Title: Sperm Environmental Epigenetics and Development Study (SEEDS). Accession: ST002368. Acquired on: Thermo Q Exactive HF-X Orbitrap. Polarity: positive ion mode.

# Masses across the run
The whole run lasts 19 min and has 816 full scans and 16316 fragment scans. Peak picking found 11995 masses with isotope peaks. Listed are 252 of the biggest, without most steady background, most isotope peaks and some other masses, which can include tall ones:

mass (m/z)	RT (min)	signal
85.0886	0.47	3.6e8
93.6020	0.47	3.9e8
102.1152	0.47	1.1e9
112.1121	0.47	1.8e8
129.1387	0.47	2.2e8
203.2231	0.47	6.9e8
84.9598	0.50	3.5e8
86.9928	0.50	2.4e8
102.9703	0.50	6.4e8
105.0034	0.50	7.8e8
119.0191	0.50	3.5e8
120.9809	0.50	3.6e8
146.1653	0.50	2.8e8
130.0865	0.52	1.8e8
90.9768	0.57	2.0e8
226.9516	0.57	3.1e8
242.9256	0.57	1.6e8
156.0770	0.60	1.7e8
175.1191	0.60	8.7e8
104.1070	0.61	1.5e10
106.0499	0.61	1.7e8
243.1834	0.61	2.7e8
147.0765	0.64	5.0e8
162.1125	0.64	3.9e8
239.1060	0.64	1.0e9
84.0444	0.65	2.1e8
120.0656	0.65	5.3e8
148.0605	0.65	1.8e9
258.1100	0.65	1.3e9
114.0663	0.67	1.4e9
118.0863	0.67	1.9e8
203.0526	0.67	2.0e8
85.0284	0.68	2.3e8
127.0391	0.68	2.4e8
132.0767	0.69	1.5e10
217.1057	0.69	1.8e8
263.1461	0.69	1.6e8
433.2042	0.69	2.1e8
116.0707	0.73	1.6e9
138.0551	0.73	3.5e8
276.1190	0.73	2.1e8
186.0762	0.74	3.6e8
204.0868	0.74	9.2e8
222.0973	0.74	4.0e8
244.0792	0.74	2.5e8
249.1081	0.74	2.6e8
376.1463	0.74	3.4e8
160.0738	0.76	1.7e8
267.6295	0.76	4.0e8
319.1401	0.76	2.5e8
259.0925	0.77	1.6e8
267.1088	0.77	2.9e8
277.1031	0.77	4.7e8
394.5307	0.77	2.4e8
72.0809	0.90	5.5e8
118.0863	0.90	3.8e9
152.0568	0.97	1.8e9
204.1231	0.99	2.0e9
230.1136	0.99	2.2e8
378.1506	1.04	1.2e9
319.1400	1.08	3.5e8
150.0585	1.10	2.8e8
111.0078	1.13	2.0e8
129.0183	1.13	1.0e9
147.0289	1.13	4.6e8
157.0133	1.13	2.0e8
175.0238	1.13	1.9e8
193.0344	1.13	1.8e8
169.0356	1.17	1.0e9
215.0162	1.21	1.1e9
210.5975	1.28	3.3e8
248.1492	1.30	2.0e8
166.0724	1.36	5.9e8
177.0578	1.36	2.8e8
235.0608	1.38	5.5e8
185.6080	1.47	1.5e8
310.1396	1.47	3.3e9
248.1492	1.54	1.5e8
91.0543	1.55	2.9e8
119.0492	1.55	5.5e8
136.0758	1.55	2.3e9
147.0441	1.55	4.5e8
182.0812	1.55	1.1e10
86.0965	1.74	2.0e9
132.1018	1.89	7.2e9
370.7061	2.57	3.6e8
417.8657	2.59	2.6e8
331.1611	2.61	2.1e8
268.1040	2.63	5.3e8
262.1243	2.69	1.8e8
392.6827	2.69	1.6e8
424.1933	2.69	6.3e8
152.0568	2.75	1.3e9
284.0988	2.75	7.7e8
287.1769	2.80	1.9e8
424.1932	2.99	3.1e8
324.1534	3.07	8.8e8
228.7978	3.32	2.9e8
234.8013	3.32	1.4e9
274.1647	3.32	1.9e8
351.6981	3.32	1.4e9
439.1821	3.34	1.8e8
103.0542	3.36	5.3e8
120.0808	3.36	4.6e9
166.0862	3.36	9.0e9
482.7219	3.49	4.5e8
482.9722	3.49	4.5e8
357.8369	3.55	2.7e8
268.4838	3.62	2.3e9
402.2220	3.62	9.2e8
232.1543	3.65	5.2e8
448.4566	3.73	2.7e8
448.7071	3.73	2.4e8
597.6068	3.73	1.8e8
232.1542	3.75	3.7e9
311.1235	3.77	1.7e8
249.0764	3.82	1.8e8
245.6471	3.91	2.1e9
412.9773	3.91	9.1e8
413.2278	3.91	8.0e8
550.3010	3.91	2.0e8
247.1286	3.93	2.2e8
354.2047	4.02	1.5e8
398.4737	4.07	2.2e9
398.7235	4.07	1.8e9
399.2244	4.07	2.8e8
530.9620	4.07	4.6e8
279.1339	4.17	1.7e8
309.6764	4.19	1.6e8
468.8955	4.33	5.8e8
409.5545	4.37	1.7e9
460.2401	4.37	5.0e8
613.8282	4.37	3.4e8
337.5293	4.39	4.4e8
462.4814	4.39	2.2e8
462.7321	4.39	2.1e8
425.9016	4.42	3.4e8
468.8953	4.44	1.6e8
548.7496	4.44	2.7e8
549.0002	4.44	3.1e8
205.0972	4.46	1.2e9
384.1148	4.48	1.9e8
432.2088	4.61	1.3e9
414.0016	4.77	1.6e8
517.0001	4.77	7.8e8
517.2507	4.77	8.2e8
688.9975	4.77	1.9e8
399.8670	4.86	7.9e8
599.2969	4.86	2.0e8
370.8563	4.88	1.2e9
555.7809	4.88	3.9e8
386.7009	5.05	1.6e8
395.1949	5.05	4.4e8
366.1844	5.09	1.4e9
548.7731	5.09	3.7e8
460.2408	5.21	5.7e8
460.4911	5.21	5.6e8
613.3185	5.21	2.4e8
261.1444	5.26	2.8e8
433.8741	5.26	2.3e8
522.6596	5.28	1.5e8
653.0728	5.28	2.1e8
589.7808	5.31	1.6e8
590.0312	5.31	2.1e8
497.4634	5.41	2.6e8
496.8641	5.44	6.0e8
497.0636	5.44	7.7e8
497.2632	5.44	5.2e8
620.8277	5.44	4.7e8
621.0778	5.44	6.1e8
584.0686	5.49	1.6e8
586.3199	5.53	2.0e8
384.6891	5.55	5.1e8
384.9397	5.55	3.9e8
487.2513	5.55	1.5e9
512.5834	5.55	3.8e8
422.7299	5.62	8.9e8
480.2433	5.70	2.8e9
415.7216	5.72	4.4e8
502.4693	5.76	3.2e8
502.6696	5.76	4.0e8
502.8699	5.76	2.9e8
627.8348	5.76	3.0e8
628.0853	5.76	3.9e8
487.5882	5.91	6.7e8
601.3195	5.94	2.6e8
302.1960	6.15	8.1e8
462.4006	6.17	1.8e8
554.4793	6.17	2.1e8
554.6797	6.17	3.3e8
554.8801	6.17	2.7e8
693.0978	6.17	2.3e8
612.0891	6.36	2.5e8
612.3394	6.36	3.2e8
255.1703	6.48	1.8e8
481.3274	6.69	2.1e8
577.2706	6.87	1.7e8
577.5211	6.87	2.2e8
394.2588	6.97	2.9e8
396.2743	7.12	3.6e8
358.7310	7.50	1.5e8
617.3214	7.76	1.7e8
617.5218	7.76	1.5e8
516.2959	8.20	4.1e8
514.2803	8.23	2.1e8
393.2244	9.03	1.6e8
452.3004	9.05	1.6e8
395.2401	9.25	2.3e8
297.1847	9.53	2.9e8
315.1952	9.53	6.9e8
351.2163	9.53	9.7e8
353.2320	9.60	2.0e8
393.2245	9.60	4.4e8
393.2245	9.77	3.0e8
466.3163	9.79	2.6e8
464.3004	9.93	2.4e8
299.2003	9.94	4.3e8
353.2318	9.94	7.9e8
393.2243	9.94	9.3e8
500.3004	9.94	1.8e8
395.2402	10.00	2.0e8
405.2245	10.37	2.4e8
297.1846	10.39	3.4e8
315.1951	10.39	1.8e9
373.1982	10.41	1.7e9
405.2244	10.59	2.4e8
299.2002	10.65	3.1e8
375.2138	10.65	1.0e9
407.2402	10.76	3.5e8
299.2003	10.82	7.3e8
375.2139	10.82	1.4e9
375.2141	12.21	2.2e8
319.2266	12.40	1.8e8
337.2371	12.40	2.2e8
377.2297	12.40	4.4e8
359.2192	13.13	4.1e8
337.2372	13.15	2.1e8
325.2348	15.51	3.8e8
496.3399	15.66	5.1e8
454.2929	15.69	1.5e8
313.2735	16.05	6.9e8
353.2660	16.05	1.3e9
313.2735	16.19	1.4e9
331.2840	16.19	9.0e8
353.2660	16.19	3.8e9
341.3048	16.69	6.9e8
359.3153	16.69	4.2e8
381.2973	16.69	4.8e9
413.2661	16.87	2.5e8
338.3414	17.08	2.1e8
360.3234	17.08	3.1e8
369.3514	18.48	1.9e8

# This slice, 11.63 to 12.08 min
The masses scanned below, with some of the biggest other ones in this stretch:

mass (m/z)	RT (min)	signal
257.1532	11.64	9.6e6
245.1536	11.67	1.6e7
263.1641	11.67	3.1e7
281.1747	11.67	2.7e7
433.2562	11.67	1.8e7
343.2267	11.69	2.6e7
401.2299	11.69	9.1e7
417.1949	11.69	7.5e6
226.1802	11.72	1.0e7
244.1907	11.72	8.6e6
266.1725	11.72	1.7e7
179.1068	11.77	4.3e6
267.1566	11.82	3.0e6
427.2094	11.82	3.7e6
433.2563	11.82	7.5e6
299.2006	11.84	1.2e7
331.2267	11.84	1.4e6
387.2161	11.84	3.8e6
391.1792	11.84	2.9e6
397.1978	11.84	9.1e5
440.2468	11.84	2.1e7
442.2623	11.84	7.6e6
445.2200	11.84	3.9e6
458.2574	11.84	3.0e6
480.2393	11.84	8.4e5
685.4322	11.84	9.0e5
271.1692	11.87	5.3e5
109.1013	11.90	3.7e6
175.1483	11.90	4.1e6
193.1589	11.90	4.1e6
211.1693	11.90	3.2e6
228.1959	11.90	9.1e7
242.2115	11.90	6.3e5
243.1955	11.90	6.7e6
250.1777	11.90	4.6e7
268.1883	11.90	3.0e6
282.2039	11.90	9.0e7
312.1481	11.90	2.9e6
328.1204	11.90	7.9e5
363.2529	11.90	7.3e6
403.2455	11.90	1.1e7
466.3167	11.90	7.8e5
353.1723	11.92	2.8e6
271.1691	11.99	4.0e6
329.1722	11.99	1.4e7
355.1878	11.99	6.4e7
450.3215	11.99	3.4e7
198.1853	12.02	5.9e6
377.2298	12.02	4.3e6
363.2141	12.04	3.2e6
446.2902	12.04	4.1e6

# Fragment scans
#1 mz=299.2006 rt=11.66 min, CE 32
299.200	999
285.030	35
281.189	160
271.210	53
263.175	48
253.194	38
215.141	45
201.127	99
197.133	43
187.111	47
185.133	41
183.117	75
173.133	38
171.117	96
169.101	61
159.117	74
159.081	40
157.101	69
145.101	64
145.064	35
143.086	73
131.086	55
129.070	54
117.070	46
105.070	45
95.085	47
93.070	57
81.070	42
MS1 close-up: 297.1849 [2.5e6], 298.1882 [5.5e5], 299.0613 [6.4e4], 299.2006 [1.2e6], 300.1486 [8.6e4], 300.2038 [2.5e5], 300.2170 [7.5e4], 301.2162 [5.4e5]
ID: Ion formula C20H27O2+; adduct and structure open. (p = 1.00).
Fragment ions: 81.070: C6H9+ | 93.070: C7H9+ | 95.085: C7H11+ | 105.070: C8H9+ | 117.070: C9H9+ | 129.070: C10H9+ | 131.086: C10H11+ | 143.086: C11H11+ | 145.064: C10H9O+ | 145.101: C11H13+ | 157.101: C12H13+ | 159.081: C11H11O+ | 159.117: C12H15+ | 169.101: C13H13+ | 171.117: C13H15+ | 173.133: C13H17+ | 183.117: C14H15+ | 185.133: C14H17+ | 187.111: C13H15O+ | 197.133: C15H17+ | 201.127: C14H17O+ (loss of C6H10O) | 281.189: C20H25O+ (loss of H2O) | 299.200: precursor

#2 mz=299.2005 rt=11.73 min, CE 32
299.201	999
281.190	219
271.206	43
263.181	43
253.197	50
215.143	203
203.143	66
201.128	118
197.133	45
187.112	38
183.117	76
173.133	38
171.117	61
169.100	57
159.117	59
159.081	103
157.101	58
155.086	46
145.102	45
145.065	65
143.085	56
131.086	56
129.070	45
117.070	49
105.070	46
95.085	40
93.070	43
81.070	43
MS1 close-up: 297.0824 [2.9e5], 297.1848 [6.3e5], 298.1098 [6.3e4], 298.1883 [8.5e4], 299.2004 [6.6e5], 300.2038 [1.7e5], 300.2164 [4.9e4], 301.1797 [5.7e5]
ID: Ion formula C20H27O2+; adduct and structure open. Possibly formed in the source. (p = 1.00).
Fragment ions: 81.070: C6H9+ | 93.070: C7H9+ | 95.085: C7H11+ | 105.070: C8H9+ | 117.070: C9H9+ | 129.070: C10H9+ | 131.086: C10H11+ | 143.085: C11H11+ | 145.065: C10H9O+ | 145.102: C11H13+ | 155.086: C12H11+ | 157.101: C12H13+ | 159.081: C11H11O+ | 159.117: C12H15+ | 171.117: C13H15+ | 173.133: C13H17+ | 183.117: C14H15+ | 187.112: C13H15O+ | 197.133: C15H17+ | 201.128: C14H17O+ (loss of C6H10O) | 203.143: C14H19O+ (loss of C6H8O) | 215.143: C15H19O+ (loss of C5H8O) | 271.206: C19H27O+ (loss of CO) | 281.190: C20H25O+ (loss of H2O) | 299.201: precursor

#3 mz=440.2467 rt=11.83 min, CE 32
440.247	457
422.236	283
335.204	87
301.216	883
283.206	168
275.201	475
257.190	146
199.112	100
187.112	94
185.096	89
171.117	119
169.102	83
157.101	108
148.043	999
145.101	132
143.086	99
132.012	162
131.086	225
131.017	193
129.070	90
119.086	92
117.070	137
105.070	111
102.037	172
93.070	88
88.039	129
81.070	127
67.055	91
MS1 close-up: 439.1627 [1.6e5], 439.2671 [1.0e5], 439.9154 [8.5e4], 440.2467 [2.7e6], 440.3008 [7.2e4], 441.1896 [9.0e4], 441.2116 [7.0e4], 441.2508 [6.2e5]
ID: Ion formula C23H38NO5S+; adduct and structure open. (p = 0.99).
Fragment ions: 67.055: C5H7+ | 81.070: C6H9+ | 88.039: C3H6NO2+ | 93.070: C7H9+ | 102.037: C4H8NS+ | 105.070: C8H9+ | 117.070: C9H9+ | 119.086: C9H11+ | 129.070: C10H9+ | 131.017: C5H7O2S+ | 131.086: C10H11+ | 132.012: C4H6NO2S+ | 143.086: C11H11+ | 145.101: C11H13+ | 148.043: C5H10NO2S+ | 157.101: C12H13+ | 169.102: C13H13+ | 171.117: C13H15+ | 185.096: C13H13O+ | 187.112: C13H15O+ | 199.112: C14H15O+ | 257.190: C18H25O+ | 275.201: C18H27O2+ | 283.206: C20H27O+ | 301.216: C20H29O2+ | 335.204: C20H31O2S+ | 422.236: C23H36NO4S+ (loss of H2O) | 440.247: precursor

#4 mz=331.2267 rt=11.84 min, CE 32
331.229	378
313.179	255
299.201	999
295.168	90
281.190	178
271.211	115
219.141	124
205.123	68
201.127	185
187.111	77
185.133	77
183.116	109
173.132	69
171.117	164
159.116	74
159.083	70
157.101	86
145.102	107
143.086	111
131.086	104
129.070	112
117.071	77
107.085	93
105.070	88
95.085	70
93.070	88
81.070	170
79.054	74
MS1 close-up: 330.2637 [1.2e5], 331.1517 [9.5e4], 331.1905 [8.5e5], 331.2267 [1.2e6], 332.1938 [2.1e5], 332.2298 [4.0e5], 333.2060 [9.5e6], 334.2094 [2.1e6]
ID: Ion formula C21H31O3+; adduct and structure open. (p = 1.00).
Fragment ions: 79.054: C6H7+ | 81.070: C6H9+ | 93.070: C7H9+ | 95.085: C7H11+ | 105.070: C8H9+ | 107.085: C8H11+ | 117.071: C9H9+ | 129.070: C10H9+ | 131.086: C10H11+ | 143.086: C11H11+ | 145.102: C11H13+ | 157.101: C12H13+ | 171.117: C13H15+ | 173.132: C13H17+ | 183.116: C14H15+ | 185.133: C14H17+ | 187.111: C13H15O+ | 201.127: C14H17O+ | 205.123: C13H17O2+ | 281.190: C20H25O+ | 299.201: C20H27O2+ (loss of CH4O) | 331.229: precursor

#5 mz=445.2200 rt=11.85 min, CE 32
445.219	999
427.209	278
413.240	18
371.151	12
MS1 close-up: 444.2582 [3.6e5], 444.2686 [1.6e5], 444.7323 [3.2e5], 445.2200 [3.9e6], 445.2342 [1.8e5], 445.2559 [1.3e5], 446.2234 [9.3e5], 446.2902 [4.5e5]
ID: Tentative composition C23H34NaO7+. (p = 0.51).
Fragment ions: 427.209: C23H32NaO6+ (loss of H2O) | 445.219: precursor

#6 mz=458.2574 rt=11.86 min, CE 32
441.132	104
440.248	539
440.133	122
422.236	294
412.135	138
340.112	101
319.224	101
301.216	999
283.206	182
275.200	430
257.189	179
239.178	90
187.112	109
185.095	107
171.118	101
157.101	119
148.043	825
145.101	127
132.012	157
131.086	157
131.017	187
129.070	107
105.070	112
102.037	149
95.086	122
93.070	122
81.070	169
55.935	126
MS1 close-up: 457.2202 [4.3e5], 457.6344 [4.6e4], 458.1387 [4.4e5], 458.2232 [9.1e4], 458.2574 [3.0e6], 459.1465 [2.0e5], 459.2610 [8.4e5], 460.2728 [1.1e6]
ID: Ion C23H40NO6S+, likely [M+H]+ of C23H39NO6S; structure open. (p = 0.85).
Fragment ions: 81.070: C6H9+ | 93.070: C7H9+ | 95.086: C7H11+ | 102.037: C4H8NS+ | 105.070: C8H9+ | 129.070: C10H9+ | 131.017: C5H7O2S+ | 131.086: C10H11+ | 132.012: C4H6NO2S+ | 145.101: C11H13+ | 148.043: C5H10NO2S+ | 157.101: C12H13+ | 187.112: C13H15O+ | 275.200: C18H27O2+ | 283.206: C20H27O+ | 301.216: C20H29O2+ | 422.236: C23H36NO4S+ (loss of 2 H2O) | 440.248: C23H38NO5S+ (loss of H2O)
Candidates for C23H39NO6S [M+H]+, with the chance of each: eLTB3, CCCCCC=CCC(O)CC=CC=CC(SCC(N)C(=O)O)C(O)CCCC(=O)O, p=10% | other, p=90%

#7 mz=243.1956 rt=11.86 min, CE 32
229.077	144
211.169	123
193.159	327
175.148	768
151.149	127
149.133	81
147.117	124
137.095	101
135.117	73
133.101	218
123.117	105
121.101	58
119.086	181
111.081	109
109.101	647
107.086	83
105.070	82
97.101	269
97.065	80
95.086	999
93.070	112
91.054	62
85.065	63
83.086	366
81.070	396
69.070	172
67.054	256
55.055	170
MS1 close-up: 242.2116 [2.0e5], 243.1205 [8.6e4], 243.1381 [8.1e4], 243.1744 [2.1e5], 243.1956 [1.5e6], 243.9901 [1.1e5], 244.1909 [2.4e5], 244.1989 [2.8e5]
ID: Ion formula C14H27O3+; adduct and structure open. (p = 0.99).
Fragment ions: 55.055: C4H7+ | 67.054: C5H7+ | 69.070: C5H9+ | 81.070: C6H9+ | 83.086: C6H11+ | 85.065: C5H9O+ | 91.054: C7H7+ | 93.070: C7H9+ | 95.086: C7H11+ | 97.065: C6H9O+ | 97.101: C7H13+ | 105.070: C8H9+ | 107.086: C8H11+ | 109.101: C8H13+ | 111.081: C7H11O+ | 119.086: C9H11+ | 121.101: C9H13+ | 123.117: C9H15+ | 133.101: C10H13+ | 147.117: C11H15+ | 149.133: C11H17+ | 151.149: C11H19+ (loss of C3H8O3) | 175.148: C13H19+ | 193.159: C13H21O+ | 211.169: C13H23O2+ (loss of CH4O)

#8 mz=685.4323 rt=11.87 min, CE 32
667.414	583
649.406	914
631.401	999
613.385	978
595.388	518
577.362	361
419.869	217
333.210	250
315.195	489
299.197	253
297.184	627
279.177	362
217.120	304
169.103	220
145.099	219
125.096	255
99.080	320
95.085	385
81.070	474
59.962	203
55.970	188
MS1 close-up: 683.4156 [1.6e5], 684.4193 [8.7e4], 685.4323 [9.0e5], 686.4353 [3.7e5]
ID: Precursor loses 3 H2O to 631.401. Low-mass fragments fit 125.096 C8H13O+, 95.085 C7H11+, 81.070 C6H9+.

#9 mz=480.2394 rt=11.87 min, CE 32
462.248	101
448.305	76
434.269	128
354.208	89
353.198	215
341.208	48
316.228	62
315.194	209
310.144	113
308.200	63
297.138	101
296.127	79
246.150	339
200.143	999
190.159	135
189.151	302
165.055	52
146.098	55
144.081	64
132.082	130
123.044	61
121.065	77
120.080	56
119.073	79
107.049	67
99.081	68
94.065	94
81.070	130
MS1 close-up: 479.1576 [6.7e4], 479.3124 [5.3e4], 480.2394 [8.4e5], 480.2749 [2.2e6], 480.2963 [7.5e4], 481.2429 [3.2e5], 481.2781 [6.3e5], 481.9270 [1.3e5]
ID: Comes out with scan 6, and together they fit one molecule, C23H39NO6S, as [M+H]+ there and [M+Na]+ here. So this ion is probably C23H39NNaO6S+.
Fragment ions: 81.070: C6H9+ | 94.065: C6H8N+ | 99.081: C6H11O+ | 107.049: C7H7O+ | 120.080: C8H10N+ | 121.065: C8H9O+ | 123.044: C7H7O2+ | 132.082: C9H10N+ | 144.081: C10H10N+ | 165.055: C9H9O3+ | 189.151: C13H19N+• | 190.159: C13H20N+ | 200.143: C14H18N+ | 246.150: C15H20NO2+ | 297.138: C12H25O6S+ | 308.200: C21H26NO+ | 310.144: C14H25NNaO3S+ | 315.194: C18H28NaO3+ | 316.228: C20H30NO2+ | 341.208: C20H30NaO3+

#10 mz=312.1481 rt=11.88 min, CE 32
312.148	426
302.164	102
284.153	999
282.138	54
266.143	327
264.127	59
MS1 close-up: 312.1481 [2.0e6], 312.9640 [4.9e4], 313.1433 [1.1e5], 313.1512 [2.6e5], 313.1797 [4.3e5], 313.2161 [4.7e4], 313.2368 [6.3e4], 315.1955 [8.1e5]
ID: Reads as calcium adduct ion (CaC14H26NO4+). (p = 0.62)

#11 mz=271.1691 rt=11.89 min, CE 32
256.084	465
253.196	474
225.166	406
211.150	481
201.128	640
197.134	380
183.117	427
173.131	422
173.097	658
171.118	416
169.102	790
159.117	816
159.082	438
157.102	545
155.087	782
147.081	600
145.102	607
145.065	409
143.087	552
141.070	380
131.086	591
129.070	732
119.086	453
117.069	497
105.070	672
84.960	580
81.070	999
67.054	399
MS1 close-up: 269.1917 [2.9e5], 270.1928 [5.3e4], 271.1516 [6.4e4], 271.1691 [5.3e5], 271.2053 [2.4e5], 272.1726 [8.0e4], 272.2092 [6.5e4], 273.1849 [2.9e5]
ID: Tentative composition C18H23O2+. (p = 0.63).
Fragment ions: 67.054: C5H7+ | 81.070: C6H9+ | 105.070: C8H9+ | 117.069: C9H9+ | 119.086: C9H11+ | 129.070: C10H9+ | 131.086: C10H11+ | 141.070: C11H9+ | 143.087: C11H11+ | 145.065: C10H9O+ | 147.081: C10H11O+ | 157.102: C12H13+ | 159.117: C12H15+ | 173.097: C12H13O+ (loss of C6H10O) | 183.117: C14H15+ (loss of C4H8O2) | 201.128: C14H17O+ (loss of C4H6O)

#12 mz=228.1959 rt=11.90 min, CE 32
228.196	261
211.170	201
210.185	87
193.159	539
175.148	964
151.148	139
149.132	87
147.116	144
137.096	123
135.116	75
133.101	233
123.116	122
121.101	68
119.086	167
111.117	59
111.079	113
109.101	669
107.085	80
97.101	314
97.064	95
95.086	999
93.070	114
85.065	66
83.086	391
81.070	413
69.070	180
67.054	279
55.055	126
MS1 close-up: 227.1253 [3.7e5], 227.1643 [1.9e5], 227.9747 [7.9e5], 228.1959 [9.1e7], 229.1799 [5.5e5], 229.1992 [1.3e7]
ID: Ion formula C13H26NO2+; adduct and structure open. (p = 1.00). Likely class: Fatty Acyls.
Fragment ions: 55.055: C4H7+ | 67.054: C5H7+ | 69.070: C5H9+ | 81.070: C6H9+ | 83.086: C6H11+ | 85.065: C5H9O+ | 93.070: C7H9+ | 95.086: C7H11+ | 97.064: C6H9O+ | 97.101: C7H13+ | 107.085: C8H11+ | 109.101: C8H13+ | 111.117: C8H15+ | 119.086: C9H11+ | 121.101: C9H13+ | 123.116: C9H15+ | 133.101: C10H13+ | 135.116: C10H15+ | 147.116: C11H15+ | 149.132: C11H17+ | 151.148: C11H19+ (loss of C2H7NO2) | 175.148: C13H19+ (loss of 2 H2O + NH3) | 193.159: C13H21O+ (loss of H2O + NH3) | 210.185: C13H24NO+ (loss of H2O) | 211.170: C13H23O2+ (loss of NH3) | 228.196: precursor

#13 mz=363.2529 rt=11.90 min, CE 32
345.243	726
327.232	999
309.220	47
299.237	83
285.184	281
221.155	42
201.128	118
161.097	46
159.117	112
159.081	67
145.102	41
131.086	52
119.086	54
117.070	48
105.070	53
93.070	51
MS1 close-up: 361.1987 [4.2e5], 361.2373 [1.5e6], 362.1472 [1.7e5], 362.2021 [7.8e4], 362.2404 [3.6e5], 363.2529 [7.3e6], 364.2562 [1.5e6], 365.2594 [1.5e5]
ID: Ion formula C22H35O4+; adduct and structure open. (p = 1.00).
Fragment ions: 93.070: C7H9+ | 105.070: C8H9+ | 117.070: C9H9+ | 119.086: C9H11+ | 131.086: C10H11+ | 145.102: C11H13+ | 159.081: C11H11O+ | 159.117: C12H15+ | 161.097: C11H13O+ | 201.128: C14H17O+ | 285.184: C19H25O2+ | 299.237: C21H31O+ (loss of CH2O2 + H2O) | 327.232: C22H31O2+ (loss of 2 H2O) | 345.243: C22H33O3+ (loss of H2O)

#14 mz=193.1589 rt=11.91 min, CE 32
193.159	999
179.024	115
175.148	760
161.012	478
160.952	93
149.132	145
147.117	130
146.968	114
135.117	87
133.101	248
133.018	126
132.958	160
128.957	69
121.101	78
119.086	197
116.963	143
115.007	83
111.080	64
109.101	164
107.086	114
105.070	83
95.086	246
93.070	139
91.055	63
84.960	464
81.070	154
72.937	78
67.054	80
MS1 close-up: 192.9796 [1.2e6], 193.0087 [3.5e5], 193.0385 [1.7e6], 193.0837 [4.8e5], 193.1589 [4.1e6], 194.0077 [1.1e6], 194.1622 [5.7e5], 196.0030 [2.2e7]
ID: Elutes with scan 7, whose fragments include this mass, so it may be a piece broken off in the ion source. From this scan alone: Ion formula C13H21O+; adduct and structure open. Possibly formed in the source. (p = 0.94).
Fragment ions: 67.054: C5H7+ | 81.070: C6H9+ | 91.055: C7H7+ | 93.070: C7H9+ | 95.086: C7H11+ (loss of C6H10O) | 105.070: C8H9+ (loss of C5H12O) | 107.086: C8H11+ (loss of C5H10O) | 109.101: C8H13+ (loss of C5H8O) | 111.080: C7H11O+ (loss of C6H10) | 119.086: C9H11+ (loss of C4H10O) | 121.101: C9H13+ (loss of C4H8O) | 133.101: C10H13+ (loss of C3H8O) | 135.117: C10H15+ (loss of C3H6O) | 147.117: C11H15+ (loss of C2H6O) | 149.132: C11H17+ (loss of C2H4O) | 175.148: C13H19+ (loss of H2O) | 193.159: precursor

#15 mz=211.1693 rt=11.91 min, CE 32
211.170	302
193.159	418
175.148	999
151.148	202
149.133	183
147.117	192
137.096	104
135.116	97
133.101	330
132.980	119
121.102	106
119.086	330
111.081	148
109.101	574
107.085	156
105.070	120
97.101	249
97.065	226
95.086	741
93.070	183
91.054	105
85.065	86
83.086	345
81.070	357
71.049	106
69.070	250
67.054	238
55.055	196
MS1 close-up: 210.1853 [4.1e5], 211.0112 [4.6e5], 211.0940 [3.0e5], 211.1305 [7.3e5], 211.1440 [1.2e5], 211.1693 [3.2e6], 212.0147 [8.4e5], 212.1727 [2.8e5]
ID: Elutes with scan 7, whose fragments include this mass, so it may be a piece formed before the scan. Going by this scan only: Ion formula C13H23O2+; adduct and structure open. (p = 1.00).
Fragment ions: 55.055: C4H7+ | 67.054: C5H7+ | 69.070: C5H9+ | 71.049: C4H7O+ | 81.070: C6H9+ | 83.086: C6H11+ | 85.065: C5H9O+ | 91.054: C7H7+ | 93.070: C7H9+ | 95.086: C7H11+ | 97.065: C6H9O+ | 97.101: C7H13+ | 105.070: C8H9+ | 107.085: C8H11+ | 109.101: C8H13+ | 111.081: C7H11O+ | 121.102: C9H13+ (loss of C4H10O2) | 133.101: C10H13+ | 135.116: C10H15+ (loss of C3H8O2) | 137.096: C9H13O+ (loss of C4H10O) | 147.117: C11H15+ | 149.133: C11H17+ (loss of C2H6O2) | 151.148: C11H19+ (loss of C2H4O2) | 175.148: C13H19+ (loss of 2 H2O) | 193.159: C13H21O+ (loss of H2O) | 211.170: precursor

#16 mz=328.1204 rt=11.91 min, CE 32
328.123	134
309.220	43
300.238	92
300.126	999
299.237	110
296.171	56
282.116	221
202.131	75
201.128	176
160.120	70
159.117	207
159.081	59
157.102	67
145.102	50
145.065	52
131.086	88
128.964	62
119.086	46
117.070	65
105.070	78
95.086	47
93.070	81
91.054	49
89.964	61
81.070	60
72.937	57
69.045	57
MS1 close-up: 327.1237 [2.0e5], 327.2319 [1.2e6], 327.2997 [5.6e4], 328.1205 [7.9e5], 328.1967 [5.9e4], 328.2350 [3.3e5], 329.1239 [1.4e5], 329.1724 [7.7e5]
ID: Formula candidates: C16H15FN5O2+ 0.27. Precursor loses CO to 300.126, CH2O2 to 282.116. Low-mass fragments fit 159.117 C12H15+, 157.102 C12H13+, 117.070 C9H9+, 105.070 C8H9+, 93.070 C7H9+, 81.070 C6H9+, 69.045 C3H5N2+.

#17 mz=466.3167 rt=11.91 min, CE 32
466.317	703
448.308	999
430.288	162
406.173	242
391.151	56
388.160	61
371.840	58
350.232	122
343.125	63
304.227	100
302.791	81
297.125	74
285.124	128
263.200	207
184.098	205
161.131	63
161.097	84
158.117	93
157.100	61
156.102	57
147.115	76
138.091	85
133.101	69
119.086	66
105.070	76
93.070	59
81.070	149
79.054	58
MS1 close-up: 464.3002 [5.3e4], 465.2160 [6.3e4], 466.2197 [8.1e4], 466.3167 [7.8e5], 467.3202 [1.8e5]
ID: Ion C26H44NO6+, likely [M+H]+ of C26H43NO6; structure open.

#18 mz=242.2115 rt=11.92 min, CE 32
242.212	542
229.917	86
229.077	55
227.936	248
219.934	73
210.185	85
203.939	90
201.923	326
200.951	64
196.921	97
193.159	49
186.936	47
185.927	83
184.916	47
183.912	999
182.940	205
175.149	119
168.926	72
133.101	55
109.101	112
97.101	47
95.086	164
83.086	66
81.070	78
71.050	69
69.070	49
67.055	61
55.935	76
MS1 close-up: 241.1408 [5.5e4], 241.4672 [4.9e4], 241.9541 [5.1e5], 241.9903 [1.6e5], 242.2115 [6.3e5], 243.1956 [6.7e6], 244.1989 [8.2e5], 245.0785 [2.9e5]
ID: Ion formula C14H28NO2+; adduct and structure open. This scan alone may not settle the call. Much of the strong signal is not assigned to this ion. The spectrum may be mixed.

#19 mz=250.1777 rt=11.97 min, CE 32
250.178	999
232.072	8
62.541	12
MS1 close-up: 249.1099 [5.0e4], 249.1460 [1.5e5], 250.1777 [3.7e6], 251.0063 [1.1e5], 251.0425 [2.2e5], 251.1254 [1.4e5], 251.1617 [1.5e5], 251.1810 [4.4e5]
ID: Ion formula C13H25NNaO2+; adduct and structure open. This ion alone may not settle the call.

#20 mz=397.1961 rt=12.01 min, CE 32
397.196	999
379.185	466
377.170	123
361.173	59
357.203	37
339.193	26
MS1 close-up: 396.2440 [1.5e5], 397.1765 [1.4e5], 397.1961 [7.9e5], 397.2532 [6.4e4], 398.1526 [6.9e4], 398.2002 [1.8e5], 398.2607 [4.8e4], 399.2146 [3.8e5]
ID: Precursor loses H2O to 379.185.

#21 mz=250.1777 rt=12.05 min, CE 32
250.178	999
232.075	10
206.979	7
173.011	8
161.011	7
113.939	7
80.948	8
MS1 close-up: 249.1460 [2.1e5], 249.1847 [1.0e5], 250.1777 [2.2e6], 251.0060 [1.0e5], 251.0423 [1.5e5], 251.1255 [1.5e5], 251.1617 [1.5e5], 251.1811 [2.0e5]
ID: Ion formula C13H25NNaO2+; adduct and structure open. This ion alone may not settle the call.

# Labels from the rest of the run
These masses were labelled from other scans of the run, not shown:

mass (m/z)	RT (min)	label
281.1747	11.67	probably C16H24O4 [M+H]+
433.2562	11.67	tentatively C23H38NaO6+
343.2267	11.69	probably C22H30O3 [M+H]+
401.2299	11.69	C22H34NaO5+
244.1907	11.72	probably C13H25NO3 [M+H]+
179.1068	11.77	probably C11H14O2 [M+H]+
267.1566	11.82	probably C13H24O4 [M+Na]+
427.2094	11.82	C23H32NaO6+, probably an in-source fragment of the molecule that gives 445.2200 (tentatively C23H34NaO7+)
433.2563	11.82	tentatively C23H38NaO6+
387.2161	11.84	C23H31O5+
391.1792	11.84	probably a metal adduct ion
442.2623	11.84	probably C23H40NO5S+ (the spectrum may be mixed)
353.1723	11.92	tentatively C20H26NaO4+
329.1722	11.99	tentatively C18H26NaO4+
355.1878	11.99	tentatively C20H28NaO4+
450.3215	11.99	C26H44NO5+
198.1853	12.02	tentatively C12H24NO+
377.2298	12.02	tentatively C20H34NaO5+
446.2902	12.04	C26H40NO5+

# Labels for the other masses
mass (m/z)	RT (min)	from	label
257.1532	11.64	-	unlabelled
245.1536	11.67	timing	probably [M+H-2H2O]+ of the molecule that gives 281.1747 (C16H24O4)
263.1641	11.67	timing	probably [M+H-H2O]+ of the molecule that gives 281.1747 (C16H24O4)
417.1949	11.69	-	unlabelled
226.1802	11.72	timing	probably [M+H-H2O]+ of the molecule that gives 244.1907 (C13H25NO3)
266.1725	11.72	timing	probably [M+Na]+ of the molecule that gives 244.1907 (C13H25NO3)
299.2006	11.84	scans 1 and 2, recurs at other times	C20H27O2+ (perhaps background, or a peak's tail)
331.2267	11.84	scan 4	C21H31O3+
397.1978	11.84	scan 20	unlabelled
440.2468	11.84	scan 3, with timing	probably [M+H-H2O]+ of the molecule that gives 458.2574 (C23H39NO6S)
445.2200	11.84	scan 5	tentatively C23H34NaO7+
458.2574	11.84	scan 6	probably C23H39NO6S [M+H]+
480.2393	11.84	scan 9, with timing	probably [M+Na]+ of the molecule that gives 458.2574 (C23H39NO6S)
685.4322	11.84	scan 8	unlabelled
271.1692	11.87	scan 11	tentatively C18H23O2+
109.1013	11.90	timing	probably an in-source fragment of the molecule that gives 228.1959 (C13H22O2)
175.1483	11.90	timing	probably [M+H-2H2O]+ of the molecule that gives 228.1959 (C13H22O2)
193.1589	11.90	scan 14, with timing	probably [M+H-H2O]+ of the molecule that gives 228.1959 (C13H22O2)
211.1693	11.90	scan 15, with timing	probably [M+H]+ of the molecule that gives 228.1959 (C13H22O2)
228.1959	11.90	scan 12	C13H26NO2+, which with 211.1693, 193.1589, 175.1483 and 109.1013 fits [M+NH4]+ of C13H22O2
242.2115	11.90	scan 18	probably C14H28NO2+ (the spectrum may be mixed)
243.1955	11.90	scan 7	C14H27O3+
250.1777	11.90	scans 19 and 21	probably C13H25NNaO2+
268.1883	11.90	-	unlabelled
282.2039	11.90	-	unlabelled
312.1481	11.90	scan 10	probably a calcium adduct ion
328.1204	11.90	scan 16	unlabelled
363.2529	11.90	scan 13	C22H35O4+
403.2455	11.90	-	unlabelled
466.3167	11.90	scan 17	probably C26H43NO6 [M+H]+
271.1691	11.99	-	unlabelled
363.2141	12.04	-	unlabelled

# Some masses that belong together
- At 11.67 min, 3 masses probably come from one molecule, C16H24O4: 281.1747 [M+H]+, 263.1641 [M+H-H2O]+ and 245.1536 [M+H-2H2O]+.
- At 11.72 min, 3 masses probably come from one molecule, C13H25NO3: 244.1907 [M+H]+, 266.1725 [M+Na]+ and 226.1802 [M+H-H2O]+.
- At 11.84 min, 3 masses probably come from one molecule, C23H39NO6S: 458.2574 [M+H]+, 480.2393 [M+Na]+ and 440.2468 [M+H-H2O]+.
- At 11.90 min, 5 masses probably come from one molecule, C13H22O2: 228.1959 [M+NH4]+, 211.1693 [M+H]+, 193.1589 [M+H-H2O]+, 175.1483 [M+H-2H2O]+ and 109.1013 fragment.